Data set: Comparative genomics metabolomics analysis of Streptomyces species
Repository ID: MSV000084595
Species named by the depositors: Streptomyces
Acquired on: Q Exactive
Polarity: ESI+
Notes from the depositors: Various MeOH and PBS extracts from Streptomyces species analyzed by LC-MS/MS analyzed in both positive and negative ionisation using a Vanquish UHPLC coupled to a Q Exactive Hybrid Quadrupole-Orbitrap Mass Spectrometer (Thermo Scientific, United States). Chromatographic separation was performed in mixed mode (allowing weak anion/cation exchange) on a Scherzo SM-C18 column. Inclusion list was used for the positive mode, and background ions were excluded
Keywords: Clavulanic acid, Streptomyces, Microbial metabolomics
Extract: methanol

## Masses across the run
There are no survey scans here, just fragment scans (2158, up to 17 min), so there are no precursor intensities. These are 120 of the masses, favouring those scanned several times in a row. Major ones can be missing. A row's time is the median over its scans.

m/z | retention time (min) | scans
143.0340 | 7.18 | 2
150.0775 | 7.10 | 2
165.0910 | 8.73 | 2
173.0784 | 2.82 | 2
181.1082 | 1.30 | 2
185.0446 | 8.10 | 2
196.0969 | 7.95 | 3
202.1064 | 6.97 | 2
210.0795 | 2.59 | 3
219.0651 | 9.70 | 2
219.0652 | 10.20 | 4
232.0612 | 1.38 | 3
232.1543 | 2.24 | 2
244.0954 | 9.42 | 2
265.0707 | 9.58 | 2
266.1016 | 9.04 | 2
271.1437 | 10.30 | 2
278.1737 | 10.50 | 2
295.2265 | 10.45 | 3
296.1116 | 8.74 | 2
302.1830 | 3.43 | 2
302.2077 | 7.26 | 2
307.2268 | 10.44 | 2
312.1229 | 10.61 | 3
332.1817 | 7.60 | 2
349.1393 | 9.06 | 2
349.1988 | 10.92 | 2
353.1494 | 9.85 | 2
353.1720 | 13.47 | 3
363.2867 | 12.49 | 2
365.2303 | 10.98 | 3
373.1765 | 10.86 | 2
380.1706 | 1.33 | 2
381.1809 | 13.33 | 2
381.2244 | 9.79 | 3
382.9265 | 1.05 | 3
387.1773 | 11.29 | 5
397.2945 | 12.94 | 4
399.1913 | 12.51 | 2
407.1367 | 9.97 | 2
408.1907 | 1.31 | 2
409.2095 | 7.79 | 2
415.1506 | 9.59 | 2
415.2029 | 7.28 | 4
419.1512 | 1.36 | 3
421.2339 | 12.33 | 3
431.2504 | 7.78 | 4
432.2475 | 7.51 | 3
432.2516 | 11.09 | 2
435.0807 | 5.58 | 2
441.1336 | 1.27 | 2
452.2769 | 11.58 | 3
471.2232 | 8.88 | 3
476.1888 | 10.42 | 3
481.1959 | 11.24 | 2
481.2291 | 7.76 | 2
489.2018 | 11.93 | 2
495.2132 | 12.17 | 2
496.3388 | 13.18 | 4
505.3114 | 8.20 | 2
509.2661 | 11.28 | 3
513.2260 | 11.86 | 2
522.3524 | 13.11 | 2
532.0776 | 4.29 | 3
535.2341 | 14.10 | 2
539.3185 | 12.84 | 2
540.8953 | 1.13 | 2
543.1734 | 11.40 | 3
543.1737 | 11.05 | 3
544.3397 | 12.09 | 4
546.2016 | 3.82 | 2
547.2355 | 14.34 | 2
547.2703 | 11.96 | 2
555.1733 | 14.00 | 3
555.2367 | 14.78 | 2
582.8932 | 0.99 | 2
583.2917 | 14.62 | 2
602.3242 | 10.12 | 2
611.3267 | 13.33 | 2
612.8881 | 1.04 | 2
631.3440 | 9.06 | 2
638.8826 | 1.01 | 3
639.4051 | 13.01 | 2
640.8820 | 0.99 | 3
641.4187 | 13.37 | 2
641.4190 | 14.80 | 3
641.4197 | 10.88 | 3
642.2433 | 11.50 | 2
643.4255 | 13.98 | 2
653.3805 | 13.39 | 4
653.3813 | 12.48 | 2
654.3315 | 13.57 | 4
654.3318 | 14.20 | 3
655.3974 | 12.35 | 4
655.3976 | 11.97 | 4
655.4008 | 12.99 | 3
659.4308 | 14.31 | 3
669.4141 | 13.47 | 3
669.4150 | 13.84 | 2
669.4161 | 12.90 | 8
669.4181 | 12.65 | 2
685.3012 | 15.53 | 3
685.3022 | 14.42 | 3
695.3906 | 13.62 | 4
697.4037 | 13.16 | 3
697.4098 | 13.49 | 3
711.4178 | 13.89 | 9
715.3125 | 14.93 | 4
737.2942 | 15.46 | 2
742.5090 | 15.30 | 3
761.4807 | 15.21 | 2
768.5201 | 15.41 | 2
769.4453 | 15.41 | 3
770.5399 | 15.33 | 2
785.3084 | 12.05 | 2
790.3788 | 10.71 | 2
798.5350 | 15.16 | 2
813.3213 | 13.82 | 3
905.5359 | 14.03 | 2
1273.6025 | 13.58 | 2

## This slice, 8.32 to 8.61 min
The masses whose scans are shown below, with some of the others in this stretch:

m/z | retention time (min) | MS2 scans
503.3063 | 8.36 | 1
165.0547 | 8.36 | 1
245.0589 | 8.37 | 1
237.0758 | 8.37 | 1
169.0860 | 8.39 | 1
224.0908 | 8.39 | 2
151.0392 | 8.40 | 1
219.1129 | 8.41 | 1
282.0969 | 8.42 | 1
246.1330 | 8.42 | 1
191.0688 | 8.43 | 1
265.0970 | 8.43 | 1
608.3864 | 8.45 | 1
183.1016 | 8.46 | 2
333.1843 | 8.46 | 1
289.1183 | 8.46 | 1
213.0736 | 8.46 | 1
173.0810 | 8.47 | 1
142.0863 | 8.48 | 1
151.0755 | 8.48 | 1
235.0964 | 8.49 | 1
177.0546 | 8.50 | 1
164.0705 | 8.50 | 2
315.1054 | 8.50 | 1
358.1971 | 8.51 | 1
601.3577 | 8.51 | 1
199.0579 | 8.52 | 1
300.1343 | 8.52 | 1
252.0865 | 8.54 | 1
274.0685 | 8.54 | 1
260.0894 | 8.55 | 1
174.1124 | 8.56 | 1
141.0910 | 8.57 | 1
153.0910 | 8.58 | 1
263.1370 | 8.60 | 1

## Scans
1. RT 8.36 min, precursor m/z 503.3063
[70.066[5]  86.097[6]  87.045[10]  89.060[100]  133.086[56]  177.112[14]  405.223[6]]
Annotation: Fragment formulas: 177.112 C8H17O4+, 133.086 C6H13O3+, 89.060 C4H9O2+. C22H46O12, [M+H]+: undecaethylene glycol or an isomer (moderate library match). OCCOCCOCCOCCOCCOCCOCCOCCOCCOCCOCCO. Compound class: Organic oxygen compounds > Organooxygen compounds.

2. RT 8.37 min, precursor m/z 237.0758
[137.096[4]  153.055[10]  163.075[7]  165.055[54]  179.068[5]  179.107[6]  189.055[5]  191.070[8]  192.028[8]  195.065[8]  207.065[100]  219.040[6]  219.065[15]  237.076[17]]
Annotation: Fragments: 219.065 C12H11O4+, 207.065 C11H11O4+, 165.055 C9H9O3+. Ion C12H13O5+, likely [M+H]+ of C12H12O5; structure open. Estimated probability 0.85.

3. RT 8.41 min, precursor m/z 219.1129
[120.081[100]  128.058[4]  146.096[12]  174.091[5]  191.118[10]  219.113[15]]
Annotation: Ion formula C12H15N2O2+; adduct and structure open. Estimated probability 1.00. Class: Carboxylic acids and derivatives.
Chance of each structure for C12H14N2O2 [M+H]+: Cyclo(L-Phe-Ala), CC1NC(=O)C(Cc2ccccc2)NC1=O: 0.46 | none of these: 0.54

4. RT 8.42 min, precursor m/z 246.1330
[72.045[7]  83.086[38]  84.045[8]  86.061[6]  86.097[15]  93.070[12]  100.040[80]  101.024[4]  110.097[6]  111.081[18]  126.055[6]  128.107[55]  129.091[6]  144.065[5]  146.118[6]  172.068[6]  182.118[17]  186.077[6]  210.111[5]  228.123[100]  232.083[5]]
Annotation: Ion C11H20NO5+, likely [M+H]+ of C11H19NO5; structure open. Estimated probability 0.98. Class: Fatty Acyls.
Chance of each structure for C11H19NO5 [M+H]+: O=C(O)CCCCCCNC(=O)CCC(=O)O (in silico): 0.14 | 6-(3-carboxypropanoylamino)-2-methylhexanoic acid, CC(CCCCNC(=O)CCC(=O)O)C(=O)O: 0.05 | none of these: 0.81

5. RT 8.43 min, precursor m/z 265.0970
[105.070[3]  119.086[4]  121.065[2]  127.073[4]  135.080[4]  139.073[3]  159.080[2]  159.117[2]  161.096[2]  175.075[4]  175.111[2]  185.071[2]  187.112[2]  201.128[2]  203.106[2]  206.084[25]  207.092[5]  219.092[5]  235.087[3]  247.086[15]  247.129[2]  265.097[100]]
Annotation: Ion C16H13N2O2+, likely [M+H]+ of C16H12N2O2; structure open. Estimated probability 0.89.
Chance of each structure for C16H12N2O2 [M+H]+: Perlolyrine, OCc1ccc(-c2nccc3c2[nH]c2ccccc23)o1: 0.47 | OCc1ccc(-c2nccc3[nH]c4ccccc4c23)o1: 0.04 | none of these: 0.49

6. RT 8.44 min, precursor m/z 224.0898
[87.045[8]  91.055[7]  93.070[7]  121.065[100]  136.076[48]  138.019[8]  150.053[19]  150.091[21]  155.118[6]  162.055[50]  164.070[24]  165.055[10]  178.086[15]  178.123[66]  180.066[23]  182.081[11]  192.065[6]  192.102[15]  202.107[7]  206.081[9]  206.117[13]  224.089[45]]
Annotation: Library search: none. No formula scored well. Mass differences fit C2H2O to 182.081, C2H4O2 to 164.070. Low-mass fragments fit 136.076 C8H10NO+, 93.070 C7H9+, 87.045 C4H7O2+.

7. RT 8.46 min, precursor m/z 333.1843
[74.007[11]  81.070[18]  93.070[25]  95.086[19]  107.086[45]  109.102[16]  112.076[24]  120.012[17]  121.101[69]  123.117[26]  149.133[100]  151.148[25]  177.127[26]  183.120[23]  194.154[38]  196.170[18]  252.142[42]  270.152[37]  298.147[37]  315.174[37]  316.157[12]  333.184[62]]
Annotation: Ion C15H29N2O4S+, likely [M+H]+ of C15H28N2O4S; structure open. Estimated probability 0.96. Class: Carboxylic acids and derivatives.

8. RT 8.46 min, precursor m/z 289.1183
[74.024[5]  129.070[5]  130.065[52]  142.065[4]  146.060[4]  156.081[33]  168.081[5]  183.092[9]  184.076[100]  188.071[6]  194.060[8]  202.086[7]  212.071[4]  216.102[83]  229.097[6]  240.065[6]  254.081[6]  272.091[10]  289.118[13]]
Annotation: Peaks explained: 216.102 C13H14NO2+, 184.076 C12H10NO+. Formula only (level 4): C15H16N2O4, [M+H]+.

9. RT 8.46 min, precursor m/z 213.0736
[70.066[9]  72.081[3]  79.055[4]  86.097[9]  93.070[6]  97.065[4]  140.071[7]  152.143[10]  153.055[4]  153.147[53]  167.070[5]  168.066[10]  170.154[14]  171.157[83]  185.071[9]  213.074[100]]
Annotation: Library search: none. No formula scored well. Low-mass fragments fit 168.066 C8H10NO3+, 140.071 C7H10NO2+, 97.065 C6H9O+.

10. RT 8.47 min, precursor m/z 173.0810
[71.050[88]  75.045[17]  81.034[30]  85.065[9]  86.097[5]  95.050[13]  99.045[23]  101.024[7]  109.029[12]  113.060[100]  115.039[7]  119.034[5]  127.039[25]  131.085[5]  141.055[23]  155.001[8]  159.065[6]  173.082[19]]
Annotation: Fragment formulas: 113.060 C6H9O2+, 71.050 C4H7O+. Ion formula C8H13O4+; adduct and structure open. Estimated probability 1.00.

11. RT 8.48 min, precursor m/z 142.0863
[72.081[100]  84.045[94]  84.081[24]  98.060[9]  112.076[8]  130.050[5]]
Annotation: Assigned ions: 98.060 C5H8NO+, 84.081 C5H10N+, 84.045 C4H6NO+, 72.081 C4H10N+. Ion formula C7H12NO2+; adduct and structure open. Estimated probability 1.00.

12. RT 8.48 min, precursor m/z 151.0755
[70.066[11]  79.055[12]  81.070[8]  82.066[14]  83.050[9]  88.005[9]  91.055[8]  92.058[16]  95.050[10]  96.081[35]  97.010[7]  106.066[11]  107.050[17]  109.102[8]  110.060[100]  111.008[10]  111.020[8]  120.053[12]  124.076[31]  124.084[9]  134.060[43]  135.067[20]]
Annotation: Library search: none. No formula scored well. Low-mass fragments fit 110.060 C6H8NO+, 107.050 C7H7O+, 106.066 C7H8N+, 82.066 C5H8N+, 79.055 C6H7+.

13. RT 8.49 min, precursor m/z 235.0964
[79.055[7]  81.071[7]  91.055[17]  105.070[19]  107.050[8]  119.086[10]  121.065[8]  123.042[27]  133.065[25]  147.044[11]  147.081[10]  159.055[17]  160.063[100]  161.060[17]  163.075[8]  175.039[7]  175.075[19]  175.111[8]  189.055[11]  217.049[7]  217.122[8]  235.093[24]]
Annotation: Ion formula C13H15O4+; adduct and structure open.

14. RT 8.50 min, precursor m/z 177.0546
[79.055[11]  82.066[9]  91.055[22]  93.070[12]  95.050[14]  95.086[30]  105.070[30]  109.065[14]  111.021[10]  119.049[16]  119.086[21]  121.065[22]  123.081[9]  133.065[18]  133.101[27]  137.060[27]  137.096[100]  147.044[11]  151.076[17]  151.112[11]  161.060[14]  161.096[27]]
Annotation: Assigned product ions: 121.065 C8H9O+, 105.070 C8H9+, 91.055 C7H7+. Ion formula C10H9O3+; adduct and structure open. Some main peaks are unassigned, so the spectrum may be mixed.

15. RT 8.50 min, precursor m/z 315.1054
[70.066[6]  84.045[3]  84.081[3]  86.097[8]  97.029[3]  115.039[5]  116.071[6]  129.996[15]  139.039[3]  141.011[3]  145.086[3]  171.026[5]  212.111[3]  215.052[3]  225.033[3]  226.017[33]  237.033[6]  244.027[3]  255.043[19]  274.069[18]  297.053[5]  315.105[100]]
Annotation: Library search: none. No formula scored well. Low-mass fragments fit 145.086 C7H13O3+, 139.039 C7H7O3+, 116.071 C5H10NO2+, 115.039 C5H7O3+, 86.097 C5H12N+.

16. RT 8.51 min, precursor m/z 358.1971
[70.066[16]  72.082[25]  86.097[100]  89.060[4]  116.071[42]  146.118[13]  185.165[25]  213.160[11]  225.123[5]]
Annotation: Ion C16H28N3O6+, likely [M+H]+ of C16H27N3O6; structure open. Estimated probability 0.90. Class: Carboxylic acids and derivatives.
Chance of each structure for C16H27N3O6 [M+H]+: CCC(C)C(NC(=O)C(CO)NC(C)=O)C(=O)N1CCCC1C(=O)O (in silico): 0.12 | none of these: 0.88

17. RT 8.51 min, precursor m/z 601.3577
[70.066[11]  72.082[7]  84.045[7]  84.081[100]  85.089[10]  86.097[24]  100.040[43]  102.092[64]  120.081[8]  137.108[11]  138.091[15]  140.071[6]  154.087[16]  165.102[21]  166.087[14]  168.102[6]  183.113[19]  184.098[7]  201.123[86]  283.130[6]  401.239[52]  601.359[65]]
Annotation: C27H48N6O9, seen as [M+H]+. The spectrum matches deferrioxamine E, O=C1CCC(=O)N(O)CCCCCNC(=O)CCC(=O)N(O)CCCCCNC(=O)CCC(=O)N(O)CCCCCN1 (MSI level 2). Belongs to Macrolactams.

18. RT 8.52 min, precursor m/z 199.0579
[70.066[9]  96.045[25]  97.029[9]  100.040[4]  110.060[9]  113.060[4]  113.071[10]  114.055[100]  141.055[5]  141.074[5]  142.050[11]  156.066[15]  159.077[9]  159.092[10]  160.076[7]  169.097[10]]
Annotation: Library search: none. No formula scored well. Low-mass fragments fit 142.050 C6H8NO3+, 96.045 C5H6NO+.

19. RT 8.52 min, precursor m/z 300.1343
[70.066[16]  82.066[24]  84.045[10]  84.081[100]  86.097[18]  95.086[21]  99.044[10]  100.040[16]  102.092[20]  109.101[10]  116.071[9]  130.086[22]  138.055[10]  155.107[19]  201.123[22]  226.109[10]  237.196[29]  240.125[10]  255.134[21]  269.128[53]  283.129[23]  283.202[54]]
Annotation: Tentative composition C16H18N3O3+. Another ion of the same compound would help confirm this. Estimated probability 0.51.

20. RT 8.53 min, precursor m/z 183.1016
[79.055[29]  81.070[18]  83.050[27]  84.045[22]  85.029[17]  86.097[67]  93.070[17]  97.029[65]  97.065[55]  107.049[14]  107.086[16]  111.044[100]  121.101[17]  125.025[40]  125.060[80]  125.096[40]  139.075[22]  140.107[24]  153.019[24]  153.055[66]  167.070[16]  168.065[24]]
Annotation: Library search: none. No formula scored well. Low-mass fragments fit 153.055 C8H9O3+, 125.060 C7H9O2+, 111.044 C6H7O2+, 97.065 C6H9O+, 97.029 C5H5O2+.

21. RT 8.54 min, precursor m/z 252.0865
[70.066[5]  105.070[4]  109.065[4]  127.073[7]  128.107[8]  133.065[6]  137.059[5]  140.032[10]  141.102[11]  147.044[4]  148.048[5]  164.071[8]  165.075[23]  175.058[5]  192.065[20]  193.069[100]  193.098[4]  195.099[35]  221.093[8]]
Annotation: Ion formula C12H14NO5+; adduct and structure open. A better scan would help confirm this. Some main peaks are unassigned, so the spectrum may be mixed.

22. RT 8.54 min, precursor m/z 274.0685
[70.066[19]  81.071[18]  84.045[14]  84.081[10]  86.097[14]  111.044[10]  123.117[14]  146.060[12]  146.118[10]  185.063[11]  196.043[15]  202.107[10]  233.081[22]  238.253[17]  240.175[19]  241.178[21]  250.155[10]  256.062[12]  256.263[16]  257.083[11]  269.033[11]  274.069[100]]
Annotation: Tentative composition C12H13NNaO5+. Another ion of the same compound would help confirm this.

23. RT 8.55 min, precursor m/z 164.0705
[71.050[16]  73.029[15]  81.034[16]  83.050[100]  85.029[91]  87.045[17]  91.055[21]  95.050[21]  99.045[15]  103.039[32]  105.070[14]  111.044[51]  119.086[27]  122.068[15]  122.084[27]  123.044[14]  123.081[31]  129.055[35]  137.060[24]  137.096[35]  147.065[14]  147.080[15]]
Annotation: Tentative composition C9H10NO2+. A better scan would help confirm this. Estimated probability 0.84.

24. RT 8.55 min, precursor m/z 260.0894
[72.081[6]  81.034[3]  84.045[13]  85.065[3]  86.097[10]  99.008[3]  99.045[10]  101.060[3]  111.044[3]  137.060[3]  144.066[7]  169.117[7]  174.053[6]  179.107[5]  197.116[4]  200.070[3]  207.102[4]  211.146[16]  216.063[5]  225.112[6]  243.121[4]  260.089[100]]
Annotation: Tentative composition C12H15NNaO4+. Another ion of the same compound would help confirm this. Estimated probability 0.79.

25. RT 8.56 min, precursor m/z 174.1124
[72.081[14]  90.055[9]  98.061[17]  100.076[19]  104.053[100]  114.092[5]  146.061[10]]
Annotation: Ion C8H16NO3+, likely [M+H]+ of C8H15NO3; structure open. Some main peaks are unassigned, so the spectrum may be mixed.

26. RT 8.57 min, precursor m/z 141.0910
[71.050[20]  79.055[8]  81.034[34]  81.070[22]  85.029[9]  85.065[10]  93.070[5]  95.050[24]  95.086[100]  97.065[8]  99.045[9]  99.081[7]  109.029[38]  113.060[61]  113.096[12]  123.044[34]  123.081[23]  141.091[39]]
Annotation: Fragments: 113.060 C6H9O2+, 95.086 C7H11+, 81.034 C5H5O+. Ion formula C8H13O2+; adduct and structure open. Estimated probability 0.99.

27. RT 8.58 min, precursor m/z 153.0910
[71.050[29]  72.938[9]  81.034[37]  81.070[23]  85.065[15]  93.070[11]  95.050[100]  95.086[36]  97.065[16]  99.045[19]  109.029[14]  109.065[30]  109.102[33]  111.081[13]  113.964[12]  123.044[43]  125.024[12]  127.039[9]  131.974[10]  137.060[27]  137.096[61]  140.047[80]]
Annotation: Ion formula C9H13O2+; adduct and structure open. Estimated probability 0.98.

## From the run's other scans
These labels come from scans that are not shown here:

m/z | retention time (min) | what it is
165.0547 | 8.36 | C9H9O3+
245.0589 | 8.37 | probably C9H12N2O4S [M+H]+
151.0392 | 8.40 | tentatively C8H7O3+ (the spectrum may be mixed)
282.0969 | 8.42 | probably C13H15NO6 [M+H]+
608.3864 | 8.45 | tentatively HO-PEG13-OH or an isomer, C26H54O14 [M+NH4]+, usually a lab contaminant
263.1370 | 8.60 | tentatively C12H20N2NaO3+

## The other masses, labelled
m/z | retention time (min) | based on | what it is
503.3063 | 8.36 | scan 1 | tentatively undecaethylene glycol or an isomer, C22H46O12 [M+H]+, usually a lab contaminant
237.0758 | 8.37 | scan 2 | probably C12H12O5 [M+H]+
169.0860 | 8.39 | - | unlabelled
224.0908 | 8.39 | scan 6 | unlabelled
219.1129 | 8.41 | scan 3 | C12H15N2O2+
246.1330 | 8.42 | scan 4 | probably C11H19NO5 [M+H]+
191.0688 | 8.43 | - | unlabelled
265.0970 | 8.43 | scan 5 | probably C16H12N2O2 [M+H]+
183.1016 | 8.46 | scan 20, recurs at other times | unlabelled (perhaps background, or a peak's tail)
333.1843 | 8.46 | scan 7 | probably C15H28N2O4S [M+H]+
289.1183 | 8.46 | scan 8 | probably C15H16N2O4 [M+H]+
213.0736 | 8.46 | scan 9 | unlabelled
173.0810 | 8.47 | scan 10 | C8H13O4+
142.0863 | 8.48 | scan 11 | C7H12NO2+
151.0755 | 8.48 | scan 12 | unlabelled
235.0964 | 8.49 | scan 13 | probably C13H15O4+
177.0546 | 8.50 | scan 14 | probably C10H9O3+ (the spectrum may be mixed)
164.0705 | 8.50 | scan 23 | tentatively C9H10NO2+
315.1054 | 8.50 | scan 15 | unlabelled
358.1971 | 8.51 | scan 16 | probably C16H27N3O6 [M+H]+
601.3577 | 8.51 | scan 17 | putatively deferrioxamine E, C27H48N6O9 [M+H]+
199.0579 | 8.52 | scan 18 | unlabelled
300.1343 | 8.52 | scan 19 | tentatively C16H18N3O3+
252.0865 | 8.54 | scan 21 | probably C12H14NO5+ (the spectrum may be mixed)
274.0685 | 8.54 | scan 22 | tentatively C12H13NNaO5+
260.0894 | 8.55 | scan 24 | tentatively C12H15NNaO4+
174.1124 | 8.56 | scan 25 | probably C8H15NO3 [M+H]+ (the spectrum may be mixed)
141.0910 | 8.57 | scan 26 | C8H13O2+
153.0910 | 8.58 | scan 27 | C9H13O2+